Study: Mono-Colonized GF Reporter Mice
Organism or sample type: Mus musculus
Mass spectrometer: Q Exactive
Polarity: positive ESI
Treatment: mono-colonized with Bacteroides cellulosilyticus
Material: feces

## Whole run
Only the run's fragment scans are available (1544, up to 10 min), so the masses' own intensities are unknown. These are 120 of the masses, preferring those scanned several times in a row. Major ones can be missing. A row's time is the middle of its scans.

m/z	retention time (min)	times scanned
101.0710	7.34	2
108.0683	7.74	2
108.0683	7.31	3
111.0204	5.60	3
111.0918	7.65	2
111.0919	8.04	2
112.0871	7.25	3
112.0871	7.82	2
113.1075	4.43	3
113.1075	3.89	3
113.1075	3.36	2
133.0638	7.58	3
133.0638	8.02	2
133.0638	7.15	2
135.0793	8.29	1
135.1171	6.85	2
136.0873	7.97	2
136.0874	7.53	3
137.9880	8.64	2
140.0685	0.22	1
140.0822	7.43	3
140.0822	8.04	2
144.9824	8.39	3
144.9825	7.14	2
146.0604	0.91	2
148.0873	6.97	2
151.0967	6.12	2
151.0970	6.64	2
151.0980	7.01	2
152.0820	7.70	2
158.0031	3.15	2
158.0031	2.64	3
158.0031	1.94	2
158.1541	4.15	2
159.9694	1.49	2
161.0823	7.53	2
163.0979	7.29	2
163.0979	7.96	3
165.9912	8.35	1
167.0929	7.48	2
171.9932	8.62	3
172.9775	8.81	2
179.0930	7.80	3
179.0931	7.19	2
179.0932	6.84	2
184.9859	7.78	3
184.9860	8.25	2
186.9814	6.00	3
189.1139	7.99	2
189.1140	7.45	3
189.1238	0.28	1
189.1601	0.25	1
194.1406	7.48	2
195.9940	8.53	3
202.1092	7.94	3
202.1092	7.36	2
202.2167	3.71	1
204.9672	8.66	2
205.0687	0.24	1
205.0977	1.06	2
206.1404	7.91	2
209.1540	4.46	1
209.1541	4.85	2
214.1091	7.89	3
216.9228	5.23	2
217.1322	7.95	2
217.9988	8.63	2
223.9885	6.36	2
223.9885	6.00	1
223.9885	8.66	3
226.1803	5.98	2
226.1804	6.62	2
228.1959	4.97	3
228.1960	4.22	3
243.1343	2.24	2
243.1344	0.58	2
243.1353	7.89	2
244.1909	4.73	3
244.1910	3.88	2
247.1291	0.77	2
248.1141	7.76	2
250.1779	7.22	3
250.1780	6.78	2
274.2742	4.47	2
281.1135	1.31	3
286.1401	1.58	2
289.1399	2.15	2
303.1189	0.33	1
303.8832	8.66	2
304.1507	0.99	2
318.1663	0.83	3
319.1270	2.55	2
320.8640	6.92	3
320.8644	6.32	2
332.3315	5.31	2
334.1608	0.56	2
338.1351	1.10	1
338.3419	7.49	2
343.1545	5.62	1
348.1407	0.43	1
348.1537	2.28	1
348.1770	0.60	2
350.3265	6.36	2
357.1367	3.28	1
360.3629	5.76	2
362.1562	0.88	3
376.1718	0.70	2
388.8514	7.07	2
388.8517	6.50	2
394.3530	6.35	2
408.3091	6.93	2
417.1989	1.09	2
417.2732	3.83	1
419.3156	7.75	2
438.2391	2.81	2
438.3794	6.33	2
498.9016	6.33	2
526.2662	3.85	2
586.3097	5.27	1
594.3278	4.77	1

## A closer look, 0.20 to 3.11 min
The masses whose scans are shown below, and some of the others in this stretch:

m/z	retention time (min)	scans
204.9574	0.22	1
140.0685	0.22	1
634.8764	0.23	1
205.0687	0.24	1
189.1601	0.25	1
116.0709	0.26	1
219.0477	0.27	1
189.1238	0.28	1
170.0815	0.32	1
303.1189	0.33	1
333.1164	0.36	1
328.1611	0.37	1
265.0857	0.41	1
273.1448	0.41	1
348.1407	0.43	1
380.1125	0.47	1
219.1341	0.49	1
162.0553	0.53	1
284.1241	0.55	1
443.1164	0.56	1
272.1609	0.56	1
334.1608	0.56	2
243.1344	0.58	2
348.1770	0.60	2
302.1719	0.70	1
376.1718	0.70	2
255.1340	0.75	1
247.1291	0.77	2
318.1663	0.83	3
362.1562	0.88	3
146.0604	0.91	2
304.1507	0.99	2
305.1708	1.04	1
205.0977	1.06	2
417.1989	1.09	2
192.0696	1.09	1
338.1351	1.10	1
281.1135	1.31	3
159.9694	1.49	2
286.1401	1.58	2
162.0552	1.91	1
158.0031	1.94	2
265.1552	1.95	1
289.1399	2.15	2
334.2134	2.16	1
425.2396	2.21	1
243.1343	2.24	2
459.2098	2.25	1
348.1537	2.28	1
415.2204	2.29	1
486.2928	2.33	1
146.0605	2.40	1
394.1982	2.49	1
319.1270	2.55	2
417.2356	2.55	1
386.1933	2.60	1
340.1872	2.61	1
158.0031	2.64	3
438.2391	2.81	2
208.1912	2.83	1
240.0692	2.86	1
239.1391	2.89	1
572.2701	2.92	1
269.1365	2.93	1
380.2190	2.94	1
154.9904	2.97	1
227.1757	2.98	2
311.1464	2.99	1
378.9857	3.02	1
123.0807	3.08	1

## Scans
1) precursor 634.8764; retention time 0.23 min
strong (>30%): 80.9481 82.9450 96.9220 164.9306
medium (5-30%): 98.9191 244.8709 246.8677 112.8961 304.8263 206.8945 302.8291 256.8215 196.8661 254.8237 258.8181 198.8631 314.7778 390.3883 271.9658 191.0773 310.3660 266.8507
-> Likely salt cluster ion. Estimated probability 0.65.

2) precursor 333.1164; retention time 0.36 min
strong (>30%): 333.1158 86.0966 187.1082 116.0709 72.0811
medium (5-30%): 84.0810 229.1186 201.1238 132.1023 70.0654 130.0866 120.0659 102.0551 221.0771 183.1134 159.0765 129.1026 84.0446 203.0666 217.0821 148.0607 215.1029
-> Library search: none. Candidate ion formulas, none certain: C10H17N6O7+ 0.16. Small ions: 159.0765 C6H11N2O3+, 132.1023 C6H14NO2+, 130.0866 C6H12NO2+, 129.1026 C6H13N2O+, 120.0659 C4H10NO3+, 116.0709 C5H10NO2+, 102.0551 C4H8NO2+, 86.0966 C5H12N+, 84.0810 C5H10N+, 84.0446 C4H6NO+, 72.0811 C4H10N+, 70.0654 C4H8N+. Often a marker: 86.0966 (leucine or isoleucine immonium), 84.0810 (lysine or pipecolate immonium), 70.0654 (proline immonium); isomers are possible.

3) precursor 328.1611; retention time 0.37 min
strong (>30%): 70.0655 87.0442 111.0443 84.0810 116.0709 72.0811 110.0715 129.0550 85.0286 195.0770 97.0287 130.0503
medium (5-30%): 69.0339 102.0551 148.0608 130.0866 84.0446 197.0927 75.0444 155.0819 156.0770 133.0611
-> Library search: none. Candidate ion formulas, none certain: C12H26NO9+ 0.50. Under C12H26NO9+: assigned ions: 129.0550 C6H9O3+, 111.0443 C6H7O2+, 97.0287 C5H5O2+, 87.0442 C4H7O2+, 85.0286 C4H5O2+, 75.0444 C3H7O2+, 69.0339 C4H5O+.

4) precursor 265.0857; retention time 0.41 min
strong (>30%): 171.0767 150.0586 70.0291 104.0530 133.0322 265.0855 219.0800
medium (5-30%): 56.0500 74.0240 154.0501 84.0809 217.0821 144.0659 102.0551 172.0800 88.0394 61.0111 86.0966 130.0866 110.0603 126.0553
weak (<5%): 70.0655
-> Ion formula C9H17N2O5S+; adduct and structure open. Estimated probability 1.00.
Annotated peaks:
265.0855 C9H17N2O5S+ (precursor)
219.0800 C8H15N2O3S+ loss of CH2O2
217.0821 C8H13N2O5+ loss of CH4S
171.0767 C7H11N2O3+ loss of C2H6O2S
154.0501 C7H8NO3+
150.0586 C5H12NO2S+
144.0659 C6H10NO3+
133.0322 C5H9O2S+
130.0866 C6H12NO2+
126.0553 C6H8NO2+
110.0603 C6H8NO+
104.0530 C4H10NS+
102.0551 C4H8NO2+
88.0394 C3H6NO2+
86.0966 C5H12N+
84.0809 C5H10N+
74.0240 C2H4NO2+
70.0655 C4H8N+
70.0291 C3H4NO+
61.0111 C2H5S+
56.0500 C3H6N+

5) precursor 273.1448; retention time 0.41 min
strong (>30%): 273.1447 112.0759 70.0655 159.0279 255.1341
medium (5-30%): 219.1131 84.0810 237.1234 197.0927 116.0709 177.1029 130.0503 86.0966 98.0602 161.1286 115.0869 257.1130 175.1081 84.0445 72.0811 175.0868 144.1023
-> Ion C12H21N2O5+, likely [M+H]+ of C12H20N2O5; structure open. Estimated probability 0.96. Class: Diazines.
Structure candidates for C12H20N2O5 [M+H]+, most likely first:
4-[5-(3,4-dihydroxybutyl)pyrazin-2-yl]butane-1,2,3-triol, OCC(O)CCc1cnc(CC(O)C(O)CO)cn1 0.06
1-[6-(4-hydroxybutyl)pyrazin-2-yl]butane-1,2,3,4-tetrol, OCCCCc1cncc(C(O)C(O)C(O)CO)n1 0.05
other 0.89
Annotated peaks:
273.1447 C12H21N2O5+ (precursor)
257.1130 C11H17N2O5+ loss of CH4
255.1341 C12H19N2O4+ loss of H2O
237.1234 C12H17N2O3+ loss of 2 H2O
219.1131 C12H15N2O2+ loss of 3 H2O
197.0927 C9H13N2O3+ loss of C3H8O2
177.1029 C10H13N2O+
175.1081 C7H15N2O3+ loss of C5H6O2
175.0868 C10H11N2O+
161.1286 C7H17N2O2+
144.1023 C7H14NO2+
130.0503 C5H8NO3+
116.0709 C5H10NO2+
115.0869 C5H11N2O+
112.0759 C6H10NO+
98.0602 C5H8NO+
86.0966 C5H12N+
84.0810 C5H10N+
84.0445 C4H6NO+
72.0811 C4H10N+
70.0655 C4H8N+

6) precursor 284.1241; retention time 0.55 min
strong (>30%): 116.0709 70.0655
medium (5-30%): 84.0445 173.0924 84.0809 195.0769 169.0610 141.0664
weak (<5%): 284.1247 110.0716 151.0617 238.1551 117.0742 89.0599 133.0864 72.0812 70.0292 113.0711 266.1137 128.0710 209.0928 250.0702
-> Ion formula C12H18N3O5+; adduct and structure open. Estimated probability 1.00.
Annotated peaks:
284.1247 C12H18N3O5+ (precursor)
195.0769 C9H11N2O3+ loss of C3H7NO2
173.0924 C7H13N2O3+
169.0610 C7H9N2O3+
141.0664 C6H9N2O2+
116.0709 C5H10NO2+
110.0716 C5H8N3+
84.0809 C5H10N+
84.0445 C4H6NO+
70.0655 C4H8N+

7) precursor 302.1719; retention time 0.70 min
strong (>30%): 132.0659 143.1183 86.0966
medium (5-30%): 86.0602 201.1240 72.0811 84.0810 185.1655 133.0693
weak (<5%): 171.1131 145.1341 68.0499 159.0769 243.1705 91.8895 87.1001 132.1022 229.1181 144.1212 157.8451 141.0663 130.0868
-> Ion C13H24N3O5+, likely [M+H]+ of C13H23N3O5; structure open. Estimated probability 0.96. Class: Carboxylic acids and derivatives.
Structure candidates for C13H23N3O5 [M+H]+, most likely first:
CC(C)CC(NC(=O)CN)C(=O)N1CC(O)CC1C(=O)O 0.27
CCC(C)C(NC(=O)CN)C(=O)N1CC(O)CC1C(=O)O (in silico) 0.06
other 0.67
Annotated peaks:
201.1240 C9H17N2O3+
185.1655 C10H21N2O+
171.1131 C8H15N2O2+
143.1183 C7H15N2O+
132.0659 C5H10NO3+
86.0966 C5H12N+
86.0602 C4H8NO+
84.0810 C5H10N+
72.0811 C4H10N+

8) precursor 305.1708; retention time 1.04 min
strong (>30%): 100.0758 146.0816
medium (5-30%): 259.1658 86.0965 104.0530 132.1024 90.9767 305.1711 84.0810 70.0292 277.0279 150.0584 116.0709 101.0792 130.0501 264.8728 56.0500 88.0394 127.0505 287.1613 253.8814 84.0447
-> Ion C13H25N2O6+, likely [M+H]+ of C13H24N2O6; structure open. Estimated probability 0.96. Class: Carboxylic acids and derivatives.
Annotated peaks:
305.1711 C13H25N2O6+ (precursor)
287.1613 C13H23N2O5+ loss of H2O
259.1658 C12H23N2O4+ loss of CH2O2
146.0816 C6H12NO3+
132.1024 C6H14NO2+
130.0501 C5H8NO3+
127.0505 C5H7N2O2+
116.0709 C5H10NO2+
100.0758 C5H10NO+
88.0394 C3H6NO2+
86.0965 C5H12N+
84.0810 C5H10N+
84.0447 C4H6NO+
70.0292 C3H4NO+
56.0500 C3H6N+

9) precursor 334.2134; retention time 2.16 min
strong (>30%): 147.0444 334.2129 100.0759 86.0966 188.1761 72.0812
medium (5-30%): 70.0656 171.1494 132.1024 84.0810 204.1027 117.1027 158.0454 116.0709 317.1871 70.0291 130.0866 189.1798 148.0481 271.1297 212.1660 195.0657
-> Ion C18H28N3O3+, likely [M+H]+ of C18H27N3O3; structure open. Estimated probability 0.95.
Structure candidates for C18H27N3O3 [M+H]+, most likely first:
CC(=O)NCCCNCCCCNC(=O)C=Cc1ccc(O)cc1 (in silico) 0.20
other 0.80
Annotated peaks:
334.2129 C18H28N3O3+ (precursor)
317.1871 C18H25N2O3+ loss of NH3
204.1027 C12H14NO2+
188.1761 C9H22N3O+
171.1494 C9H19N2O+
147.0444 C9H7O2+
132.1024 C6H14NO2+
130.0866 C6H12NO2+
117.1027 C5H13N2O+
116.0709 C5H10NO2+
100.0759 C5H10NO+
86.0966 C5H12N+
84.0810 C5H10N+
72.0812 C4H10N+
70.0656 C4H8N+
70.0291 C3H4NO+

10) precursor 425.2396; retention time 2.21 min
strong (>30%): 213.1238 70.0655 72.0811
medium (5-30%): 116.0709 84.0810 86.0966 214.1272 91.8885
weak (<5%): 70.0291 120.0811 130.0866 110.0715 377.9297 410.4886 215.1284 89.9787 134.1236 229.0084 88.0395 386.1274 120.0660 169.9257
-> Ion formula C20H33N4O6+; adduct and structure open. Estimated probability 0.99. Class: Polypeptides.
Annotated peaks:
213.1238 C10H17N2O3+
130.0866 C6H12NO2+
120.0811 C8H10N+
116.0709 C5H10NO2+
86.0966 C5H12N+
84.0810 C5H10N+
72.0811 C4H10N+
70.0655 C4H8N+
70.0291 C3H4NO+

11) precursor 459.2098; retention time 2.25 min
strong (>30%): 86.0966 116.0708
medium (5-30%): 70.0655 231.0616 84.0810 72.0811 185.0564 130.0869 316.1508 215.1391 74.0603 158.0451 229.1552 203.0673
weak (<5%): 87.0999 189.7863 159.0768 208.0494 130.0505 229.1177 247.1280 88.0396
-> Ion C19H31N4O9+, likely [M+H]+ of C19H30N4O9; structure open. Estimated probability 0.97. Class: Polypeptides.
Structure candidates for C19H30N4O9 [M+H]+, most likely first:
CC(C)CC(NC(=O)C(CC(=O)O)NC(=O)C(N)CC(=O)O)C(=O)N1CCCC1C(=O)O (in silico) 0.05
CCC(C)C(NC(=O)C(CC(=O)O)NC(=O)C(N)CC(=O)O)C(=O)N1CCCC1C(=O)O (in silico) 0.05
other 0.90
Annotated peaks:
316.1508 C13H22N3O6+
231.0616 C8H11N2O6+
229.1552 C11H21N2O3+
229.1177 C10H17N2O4+
215.1391 C10H19N2O3+
203.0673 C7H11N2O5+
185.0564 C7H9N2O4+
159.0768 C6H11N2O3+
158.0451 C6H8NO4+
130.0869 C6H12NO2+
130.0505 C5H8NO3+
116.0708 C5H10NO2+
88.0396 C3H6NO2+
86.0966 C5H12N+
84.0810 C5H10N+
74.0603 C3H8NO+
72.0811 C4H10N+
70.0655 C4H8N+

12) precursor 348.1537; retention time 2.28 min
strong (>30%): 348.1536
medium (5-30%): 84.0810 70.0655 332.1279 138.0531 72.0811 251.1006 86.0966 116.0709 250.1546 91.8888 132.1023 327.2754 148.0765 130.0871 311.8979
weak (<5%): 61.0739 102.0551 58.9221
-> Ion formula C15H23N3NaO5+; adduct and structure open. Estimated probability 0.95. Class: Carboxylic acids and derivatives. Another ion of the same compound would help confirm this.
Annotated peaks:
348.1536 C15H23N3NaO5+ (precursor)
251.1006 C10H16N2NaO4+ loss of C5H7NO
148.0765 C9H10NO+
138.0531 C5H9NNaO2+
132.1023 C6H14NO2+
130.0871 C6H12NO2+
116.0709 C5H10NO2+
102.0551 C4H8NO2+
86.0966 C5H12N+
84.0810 C5H10N+
72.0811 C4H10N+
70.0655 C4H8N+

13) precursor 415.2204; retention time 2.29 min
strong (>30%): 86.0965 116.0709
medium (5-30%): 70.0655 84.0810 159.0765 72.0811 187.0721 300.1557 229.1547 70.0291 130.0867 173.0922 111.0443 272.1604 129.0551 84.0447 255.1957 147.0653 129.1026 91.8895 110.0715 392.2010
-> Ion C18H31N4O7+, likely [M+H]+ of C18H30N4O7; structure open. Estimated probability 0.96.
Annotated peaks:
300.1557 C13H22N3O5+
272.1604 C12H22N3O4+
255.1957 C15H27O3+
229.1547 C11H21N2O3+
187.0721 C7H11N2O4+
173.0922 C7H13N2O3+
159.0765 C6H11N2O3+
147.0653 C6H11O4+
130.0867 C6H12NO2+
129.1026 C6H13N2O+
129.0551 C6H9O3+
116.0709 C5H10NO2+
111.0443 C6H7O2+
110.0715 C5H8N3+
86.0965 C5H12N+
84.0810 C5H10N+
84.0447 C4H6NO+
72.0811 C4H10N+
70.0655 C4H8N+
70.0291 C3H4NO+

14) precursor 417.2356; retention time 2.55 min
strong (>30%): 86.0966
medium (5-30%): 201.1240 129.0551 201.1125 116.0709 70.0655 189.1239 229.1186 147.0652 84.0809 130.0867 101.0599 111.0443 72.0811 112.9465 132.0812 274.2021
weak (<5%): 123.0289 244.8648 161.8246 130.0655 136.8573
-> Ion C18H33N4O7+, likely [M+H]+ of C18H32N4O7; structure open. Estimated probability 0.95. Class: Polypeptides.
Annotated peaks:
274.2021 C14H28NO4+
229.1186 C10H17N2O4+
201.1240 C9H17N2O3+
201.1125 C10H17O4+
189.1239 C8H17N2O3+
147.0652 C6H11O4+
132.0812 C9H10N+
130.0867 C6H12NO2+
130.0655 C9H8N+
129.0551 C6H9O3+
123.0289 C3H7O5+
116.0709 C5H10NO2+
111.0443 C6H7O2+
101.0599 C5H9O2+
86.0966 C5H12N+
84.0809 C5H10N+
72.0811 C4H10N+
70.0655 C4H8N+

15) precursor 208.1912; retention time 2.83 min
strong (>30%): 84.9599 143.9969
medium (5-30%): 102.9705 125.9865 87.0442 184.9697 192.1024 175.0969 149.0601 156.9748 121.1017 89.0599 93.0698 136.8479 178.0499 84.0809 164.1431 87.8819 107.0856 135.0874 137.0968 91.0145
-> Ion formula probably C10H26NO3+. A better scan would help confirm this. Some main peaks are unassigned, so the spectrum may be mixed.

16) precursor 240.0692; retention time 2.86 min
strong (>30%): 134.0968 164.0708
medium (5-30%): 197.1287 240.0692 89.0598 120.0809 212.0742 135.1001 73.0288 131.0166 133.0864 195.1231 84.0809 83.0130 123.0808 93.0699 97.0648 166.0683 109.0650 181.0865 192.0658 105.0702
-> Ion formula probably C11H14NO3S+. Estimated probability 0.79.
Structure candidates for C11H13NO3S [M+H]+, most likely first:
CSCCC1C(=O)OCc2ccc(C=O)n21 0.06
2-(N-formylanilino)-3-methylsulfanylpropanoic acid, CSCC(C(=O)O)N(C=O)c1ccccc1 0.06
other 0.88
Annotated peaks:
240.0692 C11H14NO3S+ (precursor)
212.0742 C10H14NO2S+ loss of CO
192.0658 C10H10NO3+ loss of CH4S
181.0865 C10H13O3+ loss of CHNS
166.0683 C9H12NS+ loss of C2H2O3
164.0708 C9H10NO2+ loss of C2H4OS
134.0968 C9H12N+
131.0166 C5H7O2S+
123.0808 C8H11O+
120.0809 C8H10N+
109.0650 C7H9O+
105.0702 C8H9+
97.0648 C6H9O+
93.0699 C7H9+
84.0809 C5H10N+
83.0130 C4H3O2+
73.0288 C3H5O2+

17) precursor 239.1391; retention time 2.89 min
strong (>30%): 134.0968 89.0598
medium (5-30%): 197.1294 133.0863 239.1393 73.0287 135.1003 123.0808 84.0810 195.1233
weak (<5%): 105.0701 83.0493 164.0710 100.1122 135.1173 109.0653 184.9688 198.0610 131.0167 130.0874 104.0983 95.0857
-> Ion formula probably C12H19N2O3+. Estimated probability 0.72. Class: Carboxylic acids and derivatives.
Structure candidates for C12H18N2O3 [M+H]+, most likely first:
CC(=O)NC(CCCCn1cccc1)C(=O)O (in silico) 0.17
other 0.83
Annotated peaks:
239.1393 C12H19N2O3+ (precursor)
197.1294 C10H17N2O2+ loss of C2H2O
164.0710 C9H10NO2+ loss of C3H9NO
135.1173 C10H15+
134.0968 C9H12N+
123.0808 C8H11O+
109.0653 C7H9O+
105.0701 C8H9+
100.1122 C6H14N+
84.0810 C5H10N+
83.0493 C5H7O+
73.0287 C3H5O2+

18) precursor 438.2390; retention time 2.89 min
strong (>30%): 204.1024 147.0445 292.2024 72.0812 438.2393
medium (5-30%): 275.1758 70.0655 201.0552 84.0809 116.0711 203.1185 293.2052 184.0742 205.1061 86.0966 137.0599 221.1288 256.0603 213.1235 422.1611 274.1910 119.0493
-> [M+H]+ of C25H31N3O4; best candidate, uncertain: Dicoumaroyl Spermidine, O=C(C=Cc1ccc(O)cc1)NCCCCNCCCNC(=O)C=Cc1ccc(O)cc1. Estimated probability 0.50.
Structure candidates for C25H31N3O4 [M+H]+, most likely first:
Dicoumaroyl Spermidine, O=C(C=Cc1ccc(O)cc1)NCCCCNCCCNC(=O)C=Cc1ccc(O)cc1 0.50
O=C1CC(c2ccc(O)cc2)NCCCN(C(=O)C=Cc2ccc(O)cc2)CCCCN1 0.09
O=C1CC(c2ccc(O)cc2)NCCCCN(C(=O)C=Cc2ccc(O)cc2)CCCN1 (in silico) 0.03
other 0.38
Annotated peaks:
438.2393 C25H32N3O4+ (precursor)
292.2024 C16H26N3O2+
275.1758 C16H23N2O2+
274.1910 C16H24N3O+
256.0603 C14H10NO4+
221.1288 C12H17N2O2+
213.1235 C10H17N2O3+
204.1024 C12H14NO2+
203.1185 C12H15N2O+
201.0552 C12H9O3+
147.0445 C9H7O2+
137.0599 C8H9O2+
119.0493 C8H7O+
116.0711 C5H10NO2+
86.0966 C5H12N+
84.0809 C5H10N+
72.0812 C4H10N+
70.0655 C4H8N+

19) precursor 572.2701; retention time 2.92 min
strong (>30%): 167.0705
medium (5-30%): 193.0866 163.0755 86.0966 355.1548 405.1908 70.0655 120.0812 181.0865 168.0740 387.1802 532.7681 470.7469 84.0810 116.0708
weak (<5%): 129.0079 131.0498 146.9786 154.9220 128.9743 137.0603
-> [M+NH4]+ of C27H38O12; a weak lead is Ssioriside, COc1cc(CC(CO)C(COC2OCC(O)C(O)C2O)Cc2cc(OC)c(O)c(OC)c2)cc(OC)c1O or something close to it. Estimated probability 0.52. Class: Lignan glycosides.
Structure candidates for C27H38O12 [M+NH4]+, most likely first:
Ssioriside, COc1cc(CC(CO)C(COC2OCC(O)C(O)C2O)Cc2cc(OC)c(O)c(OC)c2)cc(OC)c1O 0.30
other 0.70
Annotated peaks:
405.1908 C22H29O7+
193.0866 C11H13O3+
181.0865 C10H13O3+
167.0705 C9H11O3+
163.0755 C10H11O2+
137.0603 C8H9O2+
131.0498 C9H7O+

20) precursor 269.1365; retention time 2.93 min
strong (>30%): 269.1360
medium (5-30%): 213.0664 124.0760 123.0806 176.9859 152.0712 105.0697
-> Ion formula probably C12H22NaO5+. A better scan would help confirm this.

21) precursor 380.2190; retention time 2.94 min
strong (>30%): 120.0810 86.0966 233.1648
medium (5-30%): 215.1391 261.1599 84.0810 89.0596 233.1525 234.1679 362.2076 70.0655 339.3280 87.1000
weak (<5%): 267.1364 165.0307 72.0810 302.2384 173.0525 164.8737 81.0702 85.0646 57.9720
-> Ion C19H30N3O5+, likely [M+H]+ of C19H29N3O5; structure open. Estimated probability 0.97. Class: Polypeptides.
Structure candidates for C19H29N3O5 [M+H]+, most likely first:
Ile-Phe-Thr, CCC(C)C(N)C(=O)NC(Cc1ccccc1)C(=O)NC(C(=O)O)C(C)O 0.22
Leu-Phe-Thr, CC(C)CC(N)C(=O)NC(Cc1ccccc1)C(=O)NC(C(=O)O)C(C)O 0.19
other 0.59
Annotated peaks:
362.2076 C19H28N3O4+ loss of H2O
261.1599 C15H21N2O2+
233.1648 C14H21N2O+
215.1391 C10H19N2O3+
165.0307 C7H5N2O3+
120.0810 C8H10N+
86.0966 C5H12N+
85.0646 C5H9O+
84.0810 C5H10N+
81.0702 C6H9+
72.0810 C4H10N+
70.0655 C4H8N+

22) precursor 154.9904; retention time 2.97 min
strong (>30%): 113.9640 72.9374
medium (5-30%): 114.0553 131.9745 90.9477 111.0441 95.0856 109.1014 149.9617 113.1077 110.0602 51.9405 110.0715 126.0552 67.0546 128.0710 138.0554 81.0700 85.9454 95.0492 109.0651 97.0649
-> Likely iron adduct ion: FeC4H7N2O+. Estimated probability 0.97.

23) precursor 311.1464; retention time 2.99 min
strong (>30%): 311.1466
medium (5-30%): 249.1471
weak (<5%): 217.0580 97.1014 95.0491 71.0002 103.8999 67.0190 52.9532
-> Ion formula probably C14H24NaO6+. Estimated probability 0.68.
Structure candidates for C14H24O6 [M+Na]+, most likely first:
CC(=O)OC1CC(OC(C)(C)C)OC(C)C1OC(C)=O 0.12
other 0.88
Annotated peaks:
311.1466 C14H24NaO6+ (precursor)
249.1471 C13H22NaO3+ loss of CH2O3
97.1014 C7H13+
95.0491 C6H7O+
67.0190 C4H3O+

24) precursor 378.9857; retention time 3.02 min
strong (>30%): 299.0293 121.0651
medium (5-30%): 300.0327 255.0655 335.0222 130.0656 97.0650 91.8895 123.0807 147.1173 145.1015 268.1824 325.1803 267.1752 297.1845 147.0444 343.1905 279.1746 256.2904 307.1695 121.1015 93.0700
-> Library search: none. No formula scored well. Mass differences fit SO3 to 299.0293. Small ions: 147.1173 C11H15+, 145.1015 C11H13+, 130.0656 C9H8N+, 123.0807 C8H11O+, 121.1015 C9H13+, 121.0651 C8H9O+, 97.0650 C6H9O+, 93.0700 C7H9+.

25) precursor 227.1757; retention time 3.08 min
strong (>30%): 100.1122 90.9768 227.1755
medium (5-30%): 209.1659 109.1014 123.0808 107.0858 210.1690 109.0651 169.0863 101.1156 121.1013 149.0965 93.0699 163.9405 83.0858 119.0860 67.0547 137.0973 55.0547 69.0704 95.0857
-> Ion formula probably C12H23N2O2+. Estimated probability 0.86.
Structure candidates for C12H22N2O2 [M+H]+, most likely first:
1,8-diazacyclotetradecane-2,7-dione, O=C1CCCCC(=O)NCCCCCCN1 0.14
3-(2-methylbutyl)-6-propan-2-ylpiperazine-2,5-dione, CCC(C)CC1NC(=O)C(C(C)C)NC1=O 0.04
3-pentyl-6-propan-2-ylpiperazine-2,5-dione, CCCCCC1NC(=O)C(C(C)C)NC1=O 0.04
other 0.78
Annotated peaks:
227.1755 C12H23N2O2+ (precursor)
209.1659 C12H21N2O+ loss of H2O
149.0965 C10H13O+
137.0973 C9H13O+ loss of C3H10N2O
123.0808 C8H11O+
121.1013 C9H13+
119.0860 C9H11+
109.1014 C8H13+
109.0651 C7H9O+
107.0858 C8H11+
100.1122 C6H14N+
95.0857 C7H11+
93.0699 C7H9+
83.0858 C6H11+
69.0704 C5H9+
67.0547 C5H7+
55.0547 C4H7+

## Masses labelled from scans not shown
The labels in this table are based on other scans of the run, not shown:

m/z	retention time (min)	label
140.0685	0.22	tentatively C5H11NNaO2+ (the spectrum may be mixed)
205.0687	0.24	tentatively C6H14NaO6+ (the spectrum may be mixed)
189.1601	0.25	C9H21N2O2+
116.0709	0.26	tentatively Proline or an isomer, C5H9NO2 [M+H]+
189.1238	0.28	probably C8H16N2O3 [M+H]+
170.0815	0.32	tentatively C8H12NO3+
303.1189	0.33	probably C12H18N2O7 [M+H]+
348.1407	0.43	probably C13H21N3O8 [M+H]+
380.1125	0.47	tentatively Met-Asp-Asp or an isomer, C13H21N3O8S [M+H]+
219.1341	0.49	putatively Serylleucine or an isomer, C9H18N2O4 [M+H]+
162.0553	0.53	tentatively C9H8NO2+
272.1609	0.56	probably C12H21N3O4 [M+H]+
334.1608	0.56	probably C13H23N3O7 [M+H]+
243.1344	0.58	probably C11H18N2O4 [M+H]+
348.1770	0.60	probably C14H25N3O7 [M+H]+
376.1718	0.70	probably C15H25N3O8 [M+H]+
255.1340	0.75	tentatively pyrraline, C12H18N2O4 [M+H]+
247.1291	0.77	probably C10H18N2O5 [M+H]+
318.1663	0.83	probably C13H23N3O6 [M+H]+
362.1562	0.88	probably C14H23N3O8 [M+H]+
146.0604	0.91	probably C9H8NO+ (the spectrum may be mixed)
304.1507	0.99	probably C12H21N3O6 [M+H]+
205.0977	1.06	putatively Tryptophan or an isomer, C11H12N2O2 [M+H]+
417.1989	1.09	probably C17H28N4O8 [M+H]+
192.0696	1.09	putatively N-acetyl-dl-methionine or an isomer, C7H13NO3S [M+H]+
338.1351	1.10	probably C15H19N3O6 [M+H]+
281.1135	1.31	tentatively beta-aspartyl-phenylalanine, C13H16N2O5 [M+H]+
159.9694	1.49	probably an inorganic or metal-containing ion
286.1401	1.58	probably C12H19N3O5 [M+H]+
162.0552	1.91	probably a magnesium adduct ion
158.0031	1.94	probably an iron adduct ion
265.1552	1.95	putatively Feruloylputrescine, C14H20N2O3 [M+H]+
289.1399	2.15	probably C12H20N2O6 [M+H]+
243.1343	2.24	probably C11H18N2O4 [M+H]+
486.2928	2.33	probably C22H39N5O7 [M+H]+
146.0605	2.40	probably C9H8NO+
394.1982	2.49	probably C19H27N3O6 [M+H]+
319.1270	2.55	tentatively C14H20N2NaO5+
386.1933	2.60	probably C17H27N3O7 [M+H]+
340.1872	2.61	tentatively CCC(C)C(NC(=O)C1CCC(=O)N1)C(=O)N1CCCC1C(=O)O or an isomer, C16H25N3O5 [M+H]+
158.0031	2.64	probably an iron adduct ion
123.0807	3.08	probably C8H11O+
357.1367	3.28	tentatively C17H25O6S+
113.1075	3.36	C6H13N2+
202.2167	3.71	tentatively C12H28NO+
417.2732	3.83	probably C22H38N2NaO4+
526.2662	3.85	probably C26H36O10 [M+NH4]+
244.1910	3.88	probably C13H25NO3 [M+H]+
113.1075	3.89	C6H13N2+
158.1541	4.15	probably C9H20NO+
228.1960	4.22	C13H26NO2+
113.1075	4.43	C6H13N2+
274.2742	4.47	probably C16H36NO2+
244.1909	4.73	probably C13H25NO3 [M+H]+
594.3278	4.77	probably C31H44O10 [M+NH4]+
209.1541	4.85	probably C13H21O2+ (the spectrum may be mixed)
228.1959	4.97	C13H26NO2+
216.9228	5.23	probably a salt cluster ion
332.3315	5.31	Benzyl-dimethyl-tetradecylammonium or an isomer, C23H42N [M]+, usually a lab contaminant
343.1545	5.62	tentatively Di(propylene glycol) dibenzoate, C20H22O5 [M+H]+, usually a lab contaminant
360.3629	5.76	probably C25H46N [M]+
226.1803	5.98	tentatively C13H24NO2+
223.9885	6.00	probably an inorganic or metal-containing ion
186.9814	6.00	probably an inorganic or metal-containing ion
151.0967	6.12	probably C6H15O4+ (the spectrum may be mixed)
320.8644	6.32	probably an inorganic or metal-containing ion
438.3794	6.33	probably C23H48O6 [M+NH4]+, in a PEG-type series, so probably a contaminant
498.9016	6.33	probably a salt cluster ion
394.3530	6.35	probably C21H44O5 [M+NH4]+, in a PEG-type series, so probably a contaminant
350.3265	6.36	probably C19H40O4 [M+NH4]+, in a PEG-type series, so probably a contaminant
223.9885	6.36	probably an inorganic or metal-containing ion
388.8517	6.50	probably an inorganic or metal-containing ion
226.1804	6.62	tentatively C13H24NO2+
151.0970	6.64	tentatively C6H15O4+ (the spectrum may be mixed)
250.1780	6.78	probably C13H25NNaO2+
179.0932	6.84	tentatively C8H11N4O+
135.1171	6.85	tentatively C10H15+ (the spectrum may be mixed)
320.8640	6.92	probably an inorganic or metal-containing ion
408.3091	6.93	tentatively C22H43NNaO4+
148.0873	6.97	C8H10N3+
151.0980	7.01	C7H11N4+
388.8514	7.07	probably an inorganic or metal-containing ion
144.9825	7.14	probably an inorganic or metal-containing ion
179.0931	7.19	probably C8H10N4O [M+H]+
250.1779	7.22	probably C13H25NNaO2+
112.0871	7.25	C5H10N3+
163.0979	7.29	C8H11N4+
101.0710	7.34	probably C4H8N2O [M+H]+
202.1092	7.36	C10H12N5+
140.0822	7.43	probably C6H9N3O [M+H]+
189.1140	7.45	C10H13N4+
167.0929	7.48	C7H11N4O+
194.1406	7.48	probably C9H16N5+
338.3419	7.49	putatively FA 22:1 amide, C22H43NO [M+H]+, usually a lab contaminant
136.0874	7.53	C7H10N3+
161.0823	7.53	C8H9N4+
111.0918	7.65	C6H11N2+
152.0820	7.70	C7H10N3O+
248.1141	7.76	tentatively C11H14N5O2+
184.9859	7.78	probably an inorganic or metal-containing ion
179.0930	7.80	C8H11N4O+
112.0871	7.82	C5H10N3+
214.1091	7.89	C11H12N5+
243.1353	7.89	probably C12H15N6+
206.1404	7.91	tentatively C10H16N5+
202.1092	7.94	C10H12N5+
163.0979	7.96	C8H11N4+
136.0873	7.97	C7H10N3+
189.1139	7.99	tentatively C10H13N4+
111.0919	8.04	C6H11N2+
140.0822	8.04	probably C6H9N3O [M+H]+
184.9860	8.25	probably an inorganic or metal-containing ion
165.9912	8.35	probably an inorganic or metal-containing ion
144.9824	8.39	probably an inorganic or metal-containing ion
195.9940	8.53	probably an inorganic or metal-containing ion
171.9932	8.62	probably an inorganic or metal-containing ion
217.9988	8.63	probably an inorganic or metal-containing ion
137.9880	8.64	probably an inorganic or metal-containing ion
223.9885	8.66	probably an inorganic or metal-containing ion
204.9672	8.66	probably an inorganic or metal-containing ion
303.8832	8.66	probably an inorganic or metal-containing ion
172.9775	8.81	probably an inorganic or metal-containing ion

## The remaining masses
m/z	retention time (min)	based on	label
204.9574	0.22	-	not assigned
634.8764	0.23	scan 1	probably a salt cluster ion
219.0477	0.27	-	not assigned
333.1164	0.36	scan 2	not assigned
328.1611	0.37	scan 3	not assigned
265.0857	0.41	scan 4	C9H17N2O5S+
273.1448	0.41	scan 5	probably C12H20N2O5 [M+H]+
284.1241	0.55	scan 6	C12H18N3O5+
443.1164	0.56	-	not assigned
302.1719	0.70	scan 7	probably C13H23N3O5 [M+H]+
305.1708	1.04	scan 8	probably C13H24N2O6 [M+H]+
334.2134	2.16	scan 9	probably C18H27N3O3 [M+H]+
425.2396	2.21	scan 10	C20H33N4O6+
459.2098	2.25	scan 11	probably C19H30N4O9 [M+H]+
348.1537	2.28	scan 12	probably C15H23N3NaO5+
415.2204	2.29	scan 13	probably C18H30N4O7 [M+H]+
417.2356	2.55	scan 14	probably C18H32N4O7 [M+H]+
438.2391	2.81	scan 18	tentatively Dicoumaroyl Spermidine, C25H31N3O4 [M+H]+
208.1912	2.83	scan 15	tentatively C10H26NO3+ (the spectrum may be mixed)
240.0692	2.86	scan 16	tentatively C11H14NO3S+
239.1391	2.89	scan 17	tentatively C12H19N2O3+
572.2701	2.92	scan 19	tentatively Ssioriside or an isomer, C27H38O12 [M+NH4]+
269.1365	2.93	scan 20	tentatively C12H22NaO5+
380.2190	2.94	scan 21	probably C19H29N3O5 [M+H]+
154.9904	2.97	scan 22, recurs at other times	probably an iron adduct ion (perhaps background, or a peak's tail)
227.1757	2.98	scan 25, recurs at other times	tentatively C12H23N2O2+ (perhaps background, or a peak's tail)
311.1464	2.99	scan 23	tentatively C14H24NaO6+
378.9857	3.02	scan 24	not assigned
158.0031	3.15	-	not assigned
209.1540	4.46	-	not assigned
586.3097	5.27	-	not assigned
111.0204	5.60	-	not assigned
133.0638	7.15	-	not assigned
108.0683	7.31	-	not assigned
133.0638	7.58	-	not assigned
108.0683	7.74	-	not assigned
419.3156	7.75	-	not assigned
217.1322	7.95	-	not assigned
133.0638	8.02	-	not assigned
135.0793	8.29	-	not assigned